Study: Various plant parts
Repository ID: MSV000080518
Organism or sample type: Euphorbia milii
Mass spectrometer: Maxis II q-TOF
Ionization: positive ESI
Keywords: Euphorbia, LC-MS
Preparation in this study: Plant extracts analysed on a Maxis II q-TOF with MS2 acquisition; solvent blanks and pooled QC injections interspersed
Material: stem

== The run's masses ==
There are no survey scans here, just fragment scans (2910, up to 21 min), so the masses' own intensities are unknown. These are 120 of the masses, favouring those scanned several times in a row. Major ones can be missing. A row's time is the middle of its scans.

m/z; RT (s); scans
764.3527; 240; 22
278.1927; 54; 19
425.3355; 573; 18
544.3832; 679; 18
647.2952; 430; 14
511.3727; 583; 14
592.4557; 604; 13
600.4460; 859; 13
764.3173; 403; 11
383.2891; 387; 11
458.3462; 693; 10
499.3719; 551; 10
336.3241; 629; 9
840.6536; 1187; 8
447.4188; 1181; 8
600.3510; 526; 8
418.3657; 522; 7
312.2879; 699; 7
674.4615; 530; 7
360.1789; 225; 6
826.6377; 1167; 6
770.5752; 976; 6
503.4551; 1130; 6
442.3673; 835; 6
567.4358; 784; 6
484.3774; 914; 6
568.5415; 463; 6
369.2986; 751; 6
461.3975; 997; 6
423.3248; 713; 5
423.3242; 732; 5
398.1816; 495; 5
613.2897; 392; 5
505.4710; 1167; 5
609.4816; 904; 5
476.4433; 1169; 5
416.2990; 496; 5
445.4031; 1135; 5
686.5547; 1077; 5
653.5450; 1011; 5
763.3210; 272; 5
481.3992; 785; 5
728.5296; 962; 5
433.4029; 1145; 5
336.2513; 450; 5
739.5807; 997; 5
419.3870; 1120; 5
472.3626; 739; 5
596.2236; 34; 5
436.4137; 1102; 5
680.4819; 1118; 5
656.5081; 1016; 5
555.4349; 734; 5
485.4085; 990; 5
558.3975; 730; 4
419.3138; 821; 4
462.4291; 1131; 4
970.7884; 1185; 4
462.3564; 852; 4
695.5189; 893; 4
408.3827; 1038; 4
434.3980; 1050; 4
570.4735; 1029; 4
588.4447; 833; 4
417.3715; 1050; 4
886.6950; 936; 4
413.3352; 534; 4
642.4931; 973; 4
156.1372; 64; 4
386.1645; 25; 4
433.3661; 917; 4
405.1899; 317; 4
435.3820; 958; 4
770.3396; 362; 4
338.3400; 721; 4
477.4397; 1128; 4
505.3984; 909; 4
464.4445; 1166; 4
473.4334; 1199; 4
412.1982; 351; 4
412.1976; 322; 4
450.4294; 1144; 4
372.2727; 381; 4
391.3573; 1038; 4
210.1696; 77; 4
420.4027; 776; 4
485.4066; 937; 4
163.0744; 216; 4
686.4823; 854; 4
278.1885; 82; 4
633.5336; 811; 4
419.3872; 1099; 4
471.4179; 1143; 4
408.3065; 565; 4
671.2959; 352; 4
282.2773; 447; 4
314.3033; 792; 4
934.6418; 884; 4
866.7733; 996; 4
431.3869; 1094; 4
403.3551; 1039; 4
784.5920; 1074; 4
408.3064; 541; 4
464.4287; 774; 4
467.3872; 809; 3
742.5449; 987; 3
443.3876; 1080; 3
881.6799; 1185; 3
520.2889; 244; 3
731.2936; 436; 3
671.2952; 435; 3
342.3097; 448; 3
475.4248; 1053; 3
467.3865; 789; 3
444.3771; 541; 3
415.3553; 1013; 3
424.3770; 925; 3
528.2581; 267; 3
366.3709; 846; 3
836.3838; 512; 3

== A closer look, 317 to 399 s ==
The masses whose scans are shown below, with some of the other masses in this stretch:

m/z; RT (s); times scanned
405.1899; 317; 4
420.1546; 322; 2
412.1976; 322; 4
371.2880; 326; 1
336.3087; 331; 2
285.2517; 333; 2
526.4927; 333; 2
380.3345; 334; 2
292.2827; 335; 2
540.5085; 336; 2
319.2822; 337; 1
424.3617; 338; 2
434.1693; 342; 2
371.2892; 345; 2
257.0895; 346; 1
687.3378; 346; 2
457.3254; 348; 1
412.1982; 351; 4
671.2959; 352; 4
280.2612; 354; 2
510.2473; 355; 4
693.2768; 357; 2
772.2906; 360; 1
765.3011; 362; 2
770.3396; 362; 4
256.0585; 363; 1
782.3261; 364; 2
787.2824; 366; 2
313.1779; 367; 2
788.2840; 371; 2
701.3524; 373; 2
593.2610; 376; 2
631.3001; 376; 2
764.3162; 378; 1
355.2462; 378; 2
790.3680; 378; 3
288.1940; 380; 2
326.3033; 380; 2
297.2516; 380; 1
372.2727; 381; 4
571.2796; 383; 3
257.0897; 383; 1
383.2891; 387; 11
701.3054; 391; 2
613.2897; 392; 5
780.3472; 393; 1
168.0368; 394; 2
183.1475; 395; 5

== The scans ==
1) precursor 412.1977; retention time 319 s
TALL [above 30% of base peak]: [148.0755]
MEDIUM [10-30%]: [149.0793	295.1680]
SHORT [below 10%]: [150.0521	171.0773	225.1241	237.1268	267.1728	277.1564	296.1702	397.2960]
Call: Not annotated.

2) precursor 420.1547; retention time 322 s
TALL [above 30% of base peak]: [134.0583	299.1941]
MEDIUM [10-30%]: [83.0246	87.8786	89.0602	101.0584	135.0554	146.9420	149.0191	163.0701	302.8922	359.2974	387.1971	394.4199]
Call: By mass alone: 89.0602 C4H9O2+, 83.0246 C3H3N2O+.

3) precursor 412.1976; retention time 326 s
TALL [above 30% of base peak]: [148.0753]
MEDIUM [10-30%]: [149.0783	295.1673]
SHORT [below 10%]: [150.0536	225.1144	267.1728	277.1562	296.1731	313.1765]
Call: Unknown.

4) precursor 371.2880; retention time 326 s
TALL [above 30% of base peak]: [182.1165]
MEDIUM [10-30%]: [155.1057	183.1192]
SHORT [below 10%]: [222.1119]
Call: Ion formula probably C20H39N2O4+.
Peak assignments:
  155.1057 = C9H15O2+
  182.1165 = C10H16NO2+

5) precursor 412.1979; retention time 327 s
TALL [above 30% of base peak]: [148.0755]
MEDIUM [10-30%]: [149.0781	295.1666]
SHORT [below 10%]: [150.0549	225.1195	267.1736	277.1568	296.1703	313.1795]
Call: Not annotated.

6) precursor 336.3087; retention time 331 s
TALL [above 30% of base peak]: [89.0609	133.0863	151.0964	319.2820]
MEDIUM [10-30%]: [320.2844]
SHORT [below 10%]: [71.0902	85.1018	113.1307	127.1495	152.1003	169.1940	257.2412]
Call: Tentatively Triethylene Glycol Monododecyl Ether, CCCCCCCCCCCCOCCOCCOCCO or a related isomer (C18H38O4, [M+NH4]+). Class: Organooxygen compounds.
Peak assignments:
  85.1018 = C6H13+
  127.1495 = C9H19+
  151.0964 = C6H15O4+
  169.1940 = C12H25+
  319.2820 = C18H39O4+

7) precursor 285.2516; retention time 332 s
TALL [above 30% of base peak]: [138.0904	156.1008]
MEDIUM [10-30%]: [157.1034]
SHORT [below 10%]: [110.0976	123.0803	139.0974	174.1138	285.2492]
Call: Ion C16H33N2O2+, likely [M+NH4]+ of C16H29NO2; structure open.
Ranked candidates for C16H29NO2 [M+NH4]+:
  CCCCCCCCOC(=O)CCCCCCC#N (in silico): 14%
  CCCCC(CC)COC(=O)CCCCCCC#N (in silico): 5%
  not listed: 81%
Peak assignments:
  110.0976 = C7H12N+
  138.0904 = C8H12NO+
  156.1008 = C8H14NO2+

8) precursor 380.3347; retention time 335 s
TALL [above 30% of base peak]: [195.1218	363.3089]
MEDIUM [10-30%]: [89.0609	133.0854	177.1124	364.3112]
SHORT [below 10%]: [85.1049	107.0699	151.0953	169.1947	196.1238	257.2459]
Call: Tentatively 3,6,9,12-Tetraoxatetracosan-1-ol, CCCCCCCCCCCCOCCOCCOCCOCCO or a related isomer (C20H42O5, [M+NH4]+). Class: Organooxygen compounds.
Peak assignments:
  107.0699 = C4H11O3+
  151.0953 = C6H15O4+
  169.1947 = C12H25+
  195.1218 = C8H19O5+
  363.3089 = C20H43O5+

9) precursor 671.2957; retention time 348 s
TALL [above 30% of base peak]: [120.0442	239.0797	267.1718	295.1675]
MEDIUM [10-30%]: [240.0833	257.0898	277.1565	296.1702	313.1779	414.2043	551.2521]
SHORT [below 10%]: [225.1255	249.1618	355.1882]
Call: Ion C38H43N2O9+, likely [M+H]+ of C38H42N2O9; structure open. Class: Prenol lipids.
Ranked candidates for C38H42N2O9 [M+H]+:
  CC(=O)OCC1=CC2C(=O)C3(C=C(C)C(OC(C)=O)C3(O)C1OC(=O)c1ccccc1NC(=O)c1ccccc1N)C(C)CC1C2C1(C)C: 7%
  CC(=O)OCC1=CC2C(=O)C3(C=C(C)C(OC(=O)c4ccccc4NC(=O)c4ccccc4N)C3(O)C1OC(C)=O)C(C)CC1C2C1(C)C: 4%
  not listed: 89%
Peak assignments:
  120.0442 = C7H6NO+
  239.0797 = C14H11N2O2+
  257.0898 = C14H13N2O3+
  414.2043 = C27H28NO3+
  551.2521 = C34H35N2O5+

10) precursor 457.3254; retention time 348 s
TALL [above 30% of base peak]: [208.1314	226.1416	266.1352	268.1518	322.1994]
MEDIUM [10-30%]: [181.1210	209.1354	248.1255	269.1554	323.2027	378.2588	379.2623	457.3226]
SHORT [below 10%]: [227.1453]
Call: Ion C24H45N2O6+, likely [M+NH4]+ of C24H41NO6; structure open.
Peak assignments:
  181.1210 = C11H17O2+
  208.1314 = C12H18NO2+
  226.1416 = C12H20NO3+
  268.1518 = C14H22NO4+
  378.2588 = C22H36NO4+
  457.3226 = precursor

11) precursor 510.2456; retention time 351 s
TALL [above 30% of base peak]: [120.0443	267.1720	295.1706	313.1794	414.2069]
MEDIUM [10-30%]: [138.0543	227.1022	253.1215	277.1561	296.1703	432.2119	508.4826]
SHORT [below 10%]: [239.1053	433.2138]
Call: Ion C29H36NO7+, likely [M+H]+ of C29H35NO7; structure open. Class: Prenol lipids. This scan alone may not settle the call.
Peak assignments:
  120.0443 = C7H6NO+
  138.0543 = C7H8NO2+
  239.1053 = C16H15O2+
  253.1215 = C17H17O2+
  267.1720 = C19H23O+
  277.1561 = C20H21O+
  295.1706 = C20H23O2+
  296.1703 = C12H26NO7+
  313.1794 = C20H25O3+
  414.2069 = C27H28NO3+

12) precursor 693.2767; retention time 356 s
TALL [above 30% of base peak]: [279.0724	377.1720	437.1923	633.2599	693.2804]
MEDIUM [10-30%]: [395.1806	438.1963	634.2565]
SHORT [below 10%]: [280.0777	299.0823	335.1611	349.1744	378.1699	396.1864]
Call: Ion C38H42N2NaO9+, likely [M+Na]+ of C38H42N2O9; structure open. Class: Prenol lipids. Another ion of the same compound would help confirm this.

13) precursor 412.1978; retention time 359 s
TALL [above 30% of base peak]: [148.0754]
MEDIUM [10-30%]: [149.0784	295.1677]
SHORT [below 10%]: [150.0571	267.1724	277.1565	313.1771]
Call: No annotation.

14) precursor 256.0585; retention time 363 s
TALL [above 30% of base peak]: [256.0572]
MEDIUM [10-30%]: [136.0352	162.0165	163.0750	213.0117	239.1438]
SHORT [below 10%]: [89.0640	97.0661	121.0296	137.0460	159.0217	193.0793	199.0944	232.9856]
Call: Candidate ion formulas, none certain: C7H15NO7P+ 0.09.

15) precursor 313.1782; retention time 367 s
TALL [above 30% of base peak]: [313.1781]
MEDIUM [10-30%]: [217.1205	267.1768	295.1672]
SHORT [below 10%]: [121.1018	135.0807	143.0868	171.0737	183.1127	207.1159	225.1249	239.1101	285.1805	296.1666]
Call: Ion formula probably C20H25O3+.
Peak assignments:
  121.1018 = C9H13+
  135.0807 = C9H11O+
  143.0868 = C11H11+
  207.1159 = C16H15+
  217.1205 = C14H17O2+
  225.1249 = C16H17O+
  267.1768 = C19H23O+
  295.1672 = C20H23O2+
  313.1781 = precursor

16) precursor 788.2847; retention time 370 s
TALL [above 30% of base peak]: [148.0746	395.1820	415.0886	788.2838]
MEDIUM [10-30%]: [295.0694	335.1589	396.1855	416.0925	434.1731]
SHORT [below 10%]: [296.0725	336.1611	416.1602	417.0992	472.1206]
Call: Ion formula probably C40H47NNaO14+. Another ion of the same compound would help confirm this.
Peak assignments:
  335.1589 = C20H24NaO3+
  788.2838 = precursor

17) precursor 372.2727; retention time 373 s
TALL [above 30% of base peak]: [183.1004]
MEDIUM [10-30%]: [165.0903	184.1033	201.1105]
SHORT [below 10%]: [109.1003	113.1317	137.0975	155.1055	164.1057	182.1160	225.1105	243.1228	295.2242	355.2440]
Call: Candidate ion formulas, none certain: C20H38NO5+ 0.84. Top candidate: [M+NH4]+ of C20H34O5. Assuming C20H38NO5+: fragment formulas: 355.2440 C20H35O5+, 295.2242 C18H31O3+, 243.1228 C12H19O5+, 201.1105 C10H17O4+, 183.1004 C10H15O3+, 182.1160 C10H16NO2+, 165.0903 C10H13O2+, 164.1057 C10H14NO+, 155.1055 C9H15O2+, 137.0975 C9H13O+, 113.1317 C8H17+, 109.1003 C8H13+.

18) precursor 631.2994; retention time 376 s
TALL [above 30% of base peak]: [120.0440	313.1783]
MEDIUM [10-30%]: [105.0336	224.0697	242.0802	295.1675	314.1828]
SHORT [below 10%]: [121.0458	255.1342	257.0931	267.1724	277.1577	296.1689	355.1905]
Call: Ion C36H43N2O8+, likely [M+NH4]+ of C36H39NO8; structure open. Class: Prenol lipids.
Peak assignments:
  105.0336 = C7H5O+
  120.0440 = C7H6NO+
  224.0697 = C14H10NO2+
  242.0802 = C14H12NO3+
  255.1342 = C12H19N2O4+
  277.1577 = C20H21O+
  355.1905 = C22H27O4+

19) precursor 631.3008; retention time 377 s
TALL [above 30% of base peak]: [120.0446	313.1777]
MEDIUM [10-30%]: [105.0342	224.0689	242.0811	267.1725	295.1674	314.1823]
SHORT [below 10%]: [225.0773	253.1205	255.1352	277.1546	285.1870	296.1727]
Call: Ion C36H43N2O8+, likely [M+NH4]+ of C36H39NO8; structure open. Class: Prenol lipids.
Peak assignments:
  105.0342 = C7H5O+
  120.0446 = C7H6NO+
  224.0689 = C14H10NO2+
  225.0773 = C11H13O5+
  242.0811 = C14H12NO3+
  277.1546 = C15H21N2O3+

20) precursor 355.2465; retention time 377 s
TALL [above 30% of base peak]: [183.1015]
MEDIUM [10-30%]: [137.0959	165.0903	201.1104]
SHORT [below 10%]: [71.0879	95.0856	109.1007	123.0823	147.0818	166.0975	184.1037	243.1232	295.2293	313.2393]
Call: Candidate ion formulas, none certain: C20H35O5+ 0.62. Top candidate: [M+H]+ of C20H34O5. Assuming C20H35O5+: assigned product ions: 313.2393 C18H33O4+, 295.2293 C18H31O3+, 243.1232 C12H19O5+, 201.1104 C10H17O4+, 183.1015 C10H15O3+, 165.0903 C10H13O2+, 147.0818 C10H11O+, 137.0959 C9H13O+, 109.1007 C8H13+, 95.0856 C7H11+.

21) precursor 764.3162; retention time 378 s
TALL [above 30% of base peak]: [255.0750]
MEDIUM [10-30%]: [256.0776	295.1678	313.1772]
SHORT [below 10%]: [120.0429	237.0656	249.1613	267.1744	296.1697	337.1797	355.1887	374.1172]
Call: Ion formula probably C43H46N3O10+.
Peak assignments:
  120.0429 = C7H6NO+
  255.0750 = C14H11N2O3+
  267.1744 = C19H23O+

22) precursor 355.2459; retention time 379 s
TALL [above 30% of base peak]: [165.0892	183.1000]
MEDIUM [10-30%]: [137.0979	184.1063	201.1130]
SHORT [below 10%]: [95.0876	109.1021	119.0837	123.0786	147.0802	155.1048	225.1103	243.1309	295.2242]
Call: Candidate ion formulas, none certain: C20H35O5+ 0.38. By mass alone: 109.1021 C8H13+.

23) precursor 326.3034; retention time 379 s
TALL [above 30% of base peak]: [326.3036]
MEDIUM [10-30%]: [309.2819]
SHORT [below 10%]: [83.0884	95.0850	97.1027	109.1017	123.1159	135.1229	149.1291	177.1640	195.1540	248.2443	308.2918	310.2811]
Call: Ion C20H40NO2+, likely [M+H]+ of C20H39NO2; structure open.
Peak assignments:
  95.0850 = C7H11+
  97.1027 = C7H13+
  109.1017 = C8H13+
  123.1159 = C9H15+
  177.1640 = C13H21+
  308.2918 = C20H38NO+
  309.2819 = C20H37O2+
  326.3036 = precursor

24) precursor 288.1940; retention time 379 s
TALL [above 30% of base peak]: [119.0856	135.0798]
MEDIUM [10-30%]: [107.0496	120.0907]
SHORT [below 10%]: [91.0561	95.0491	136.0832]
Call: Ion formula probably C18H26NO2+.
Ranked candidates for C18H22O2 [M+NH4]+:
  Dicumyl peroxide, CC(C)(OOC(C)(C)c1ccccc1)c1ccccc1: 14%
  not listed: 86%
Peak assignments:
  95.0491 = C6H7O+
  107.0496 = C7H7O+
  119.0856 = C9H11+
  135.0798 = C9H11O+

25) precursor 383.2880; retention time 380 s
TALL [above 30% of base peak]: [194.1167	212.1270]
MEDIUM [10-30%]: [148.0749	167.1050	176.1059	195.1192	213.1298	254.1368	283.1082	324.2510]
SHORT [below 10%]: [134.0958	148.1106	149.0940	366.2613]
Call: Ion C21H39N2O4+, likely [M+NH4]+ of C21H35NO4; structure open.
Peak assignments:
  134.0958 = C9H12N+
  148.0749 = C9H10NO+
  148.1106 = C10H14N+
  149.0940 = C10H13O+
  167.1050 = C10H15O2+
  176.1059 = C11H14NO+
  194.1167 = C11H16NO2+
  212.1270 = C11H18NO3+
  254.1368 = C13H20NO4+
  324.2510 = C19H34NO3+
  366.2613 = C21H36NO4+

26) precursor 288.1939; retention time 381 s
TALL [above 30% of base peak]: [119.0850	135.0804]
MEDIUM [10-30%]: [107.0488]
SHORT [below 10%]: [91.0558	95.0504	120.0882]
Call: Ion C18H26NO2+, likely [M+NH4]+ of C18H22O2; structure open. Class: Benzene and substituted derivatives.
Ranked candidates for C18H22O2 [M+NH4]+:
  Dicumyl peroxide, CC(C)(OOC(C)(C)c1ccccc1)c1ccccc1: 10%
  not listed: 90%
Peak assignments:
  91.0558 = C7H7+
  95.0504 = C6H7O+
  107.0488 = C7H7O+
  119.0850 = C9H11+
  135.0804 = C9H11O+

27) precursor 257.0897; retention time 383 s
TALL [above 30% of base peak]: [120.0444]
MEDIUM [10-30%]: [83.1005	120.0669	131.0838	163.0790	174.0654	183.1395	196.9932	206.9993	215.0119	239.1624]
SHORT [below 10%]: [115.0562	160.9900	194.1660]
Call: Candidate ion formulas, none certain: C12H12F3N2O+ 0.14.

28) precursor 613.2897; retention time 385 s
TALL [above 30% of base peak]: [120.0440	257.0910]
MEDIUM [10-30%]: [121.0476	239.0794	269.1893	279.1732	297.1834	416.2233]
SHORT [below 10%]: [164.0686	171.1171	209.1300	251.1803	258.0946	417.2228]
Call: Ion formula probably C36H41N2O7+. Another ion of the same compound would help confirm this.
Peak assignments:
  120.0440 = C7H6NO+
  164.0686 = C9H10NO2+
  171.1171 = C13H15+
  239.0794 = C14H11N2O2+
  251.1803 = C19H23+
  257.0910 = C14H13N2O3+
  269.1893 = C19H25O+
  416.2233 = C27H30NO3+

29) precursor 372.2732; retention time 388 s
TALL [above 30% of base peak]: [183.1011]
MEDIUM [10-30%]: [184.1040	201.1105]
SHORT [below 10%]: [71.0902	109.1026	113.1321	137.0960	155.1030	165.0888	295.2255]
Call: By mass alone: 113.1321 C8H17+, 109.1026 C8H13+.

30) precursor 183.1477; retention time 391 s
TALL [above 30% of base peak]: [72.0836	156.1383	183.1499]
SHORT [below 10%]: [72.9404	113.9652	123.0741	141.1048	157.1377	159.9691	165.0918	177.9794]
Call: Ion C10H19N2O+, likely [M+H]+ of C10H18N2O; structure open. This scan alone may not settle the call.
Peak assignments:
  156.1383 = C9H18NO+
  183.1499 = precursor

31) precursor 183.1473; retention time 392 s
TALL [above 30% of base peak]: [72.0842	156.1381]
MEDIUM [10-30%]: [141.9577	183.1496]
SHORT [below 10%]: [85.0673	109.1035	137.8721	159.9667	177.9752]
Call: Ion C10H19N2O+, likely [M+H]+ of C10H18N2O; structure open. This scan alone may not settle the call.
Ranked candidates:
  N-(1-cyano-2-methylpropyl)-3-methylbutanamide, CC(C)CC(=O)NC(C#N)C(C)C as [M+H]+: 7%
  Valrocemide, CCCC(CCC)C(=O)NCC(N)=O as [M+H-H2O]+: 4%
  N-(1-cyano-2-methylpropyl)-2,2-dimethylpropanamide, CC(C)C(C#N)NC(=O)C(C)(C)C as [M+H]+: 3%
  not listed: 86%
Peak assignments:
  156.1381 = C9H18NO+
  183.1496 = precursor

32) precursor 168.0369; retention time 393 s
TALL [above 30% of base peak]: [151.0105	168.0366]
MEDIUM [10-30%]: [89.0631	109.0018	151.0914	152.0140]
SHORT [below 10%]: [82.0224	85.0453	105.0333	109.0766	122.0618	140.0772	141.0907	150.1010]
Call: Mass differences fit NH3 to 151.0105.

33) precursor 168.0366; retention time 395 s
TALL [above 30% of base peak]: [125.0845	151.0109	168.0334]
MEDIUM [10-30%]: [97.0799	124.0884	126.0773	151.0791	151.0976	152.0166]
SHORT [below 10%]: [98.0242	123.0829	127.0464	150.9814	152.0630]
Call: Mass differences fit NH3 to 151.0109. By mass alone: 98.0242 C4H4NO2+.

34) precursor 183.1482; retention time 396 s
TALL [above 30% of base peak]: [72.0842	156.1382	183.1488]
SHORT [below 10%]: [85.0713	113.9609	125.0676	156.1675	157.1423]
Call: Ion C10H19N2O+, likely [M+H]+ of C10H18N2O; structure open. This scan alone may not settle the call.
Ranked candidates:
  N-(1-cyano-2-methylpropyl)-3-methylbutanamide, CC(C)CC(=O)NC(C#N)C(C)C as [M+H]+: 7%
  Valrocemide, CCCC(CCC)C(=O)NCC(N)=O as [M+H-H2O]+: 4%
  N-(1-cyano-2-methylpropyl)-2,2-dimethylpropanamide, CC(C)C(C#N)NC(=O)C(C)(C)C as [M+H]+: 3%
  not listed: 86%
Peak assignments:
  156.1382 = C9H18NO+
  183.1488 = precursor

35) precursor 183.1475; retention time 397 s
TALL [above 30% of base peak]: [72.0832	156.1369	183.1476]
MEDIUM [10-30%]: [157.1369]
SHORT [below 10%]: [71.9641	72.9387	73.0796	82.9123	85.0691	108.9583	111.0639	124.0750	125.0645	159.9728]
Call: Ion C10H19N2O+, likely [M+H]+ of C10H18N2O; structure open. This scan alone may not settle the call.
Peak assignments:
  156.1369 = C9H18NO+
  183.1476 = precursor

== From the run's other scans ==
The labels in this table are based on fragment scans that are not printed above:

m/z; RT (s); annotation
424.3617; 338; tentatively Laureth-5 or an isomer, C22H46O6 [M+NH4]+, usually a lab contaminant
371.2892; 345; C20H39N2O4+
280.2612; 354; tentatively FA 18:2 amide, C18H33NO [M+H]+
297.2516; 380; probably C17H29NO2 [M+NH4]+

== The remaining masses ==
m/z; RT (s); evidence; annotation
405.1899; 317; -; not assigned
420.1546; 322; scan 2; not assigned
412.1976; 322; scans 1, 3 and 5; not assigned
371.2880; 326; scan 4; tentatively C20H39N2O4+
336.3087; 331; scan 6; tentatively Triethylene Glycol Monododecyl Ether or an isomer, C18H38O4 [M+NH4]+, usually a lab contaminant
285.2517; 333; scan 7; probably C16H29NO2 [M+NH4]+
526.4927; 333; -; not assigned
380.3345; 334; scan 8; tentatively 3,6,9,12-Tetraoxatetracosan-1-ol or an isomer, C20H42O5 [M+NH4]+, usually a lab contaminant
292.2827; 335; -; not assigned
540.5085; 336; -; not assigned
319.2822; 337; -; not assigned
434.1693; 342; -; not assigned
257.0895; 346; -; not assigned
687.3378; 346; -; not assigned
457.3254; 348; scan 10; probably C24H41NO6 [M+NH4]+
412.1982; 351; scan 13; not assigned
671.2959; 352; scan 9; probably C38H42N2O9 [M+H]+
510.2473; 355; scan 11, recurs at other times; probably C29H35NO7 [M+H]+ (perhaps background, or a peak's tail)
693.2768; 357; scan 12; probably C38H42N2O9 [M+Na]+
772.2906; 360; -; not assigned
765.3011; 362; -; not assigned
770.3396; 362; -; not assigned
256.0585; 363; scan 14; not assigned
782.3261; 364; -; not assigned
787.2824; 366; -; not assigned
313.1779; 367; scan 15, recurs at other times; tentatively C20H25O3+ (perhaps background, or a peak's tail)
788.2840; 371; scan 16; tentatively C40H47NNaO14+
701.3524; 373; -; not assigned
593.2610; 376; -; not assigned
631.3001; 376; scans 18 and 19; probably C36H39NO8 [M+NH4]+
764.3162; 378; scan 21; tentatively C43H46N3O10+
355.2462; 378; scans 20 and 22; not assigned
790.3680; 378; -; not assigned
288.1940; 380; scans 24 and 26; probably C18H22O2 [M+NH4]+
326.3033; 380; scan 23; probably C20H39NO2 [M+H]+
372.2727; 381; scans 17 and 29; not assigned
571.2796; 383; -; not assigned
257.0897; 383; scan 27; not assigned
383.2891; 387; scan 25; probably C21H35NO4 [M+NH4]+
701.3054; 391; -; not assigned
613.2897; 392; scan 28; tentatively C36H41N2O7+
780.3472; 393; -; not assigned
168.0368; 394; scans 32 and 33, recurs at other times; not assigned (perhaps background, or a peak's tail)
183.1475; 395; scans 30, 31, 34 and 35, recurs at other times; probably C10H18N2O [M+H]+ (perhaps background, or a peak's tail)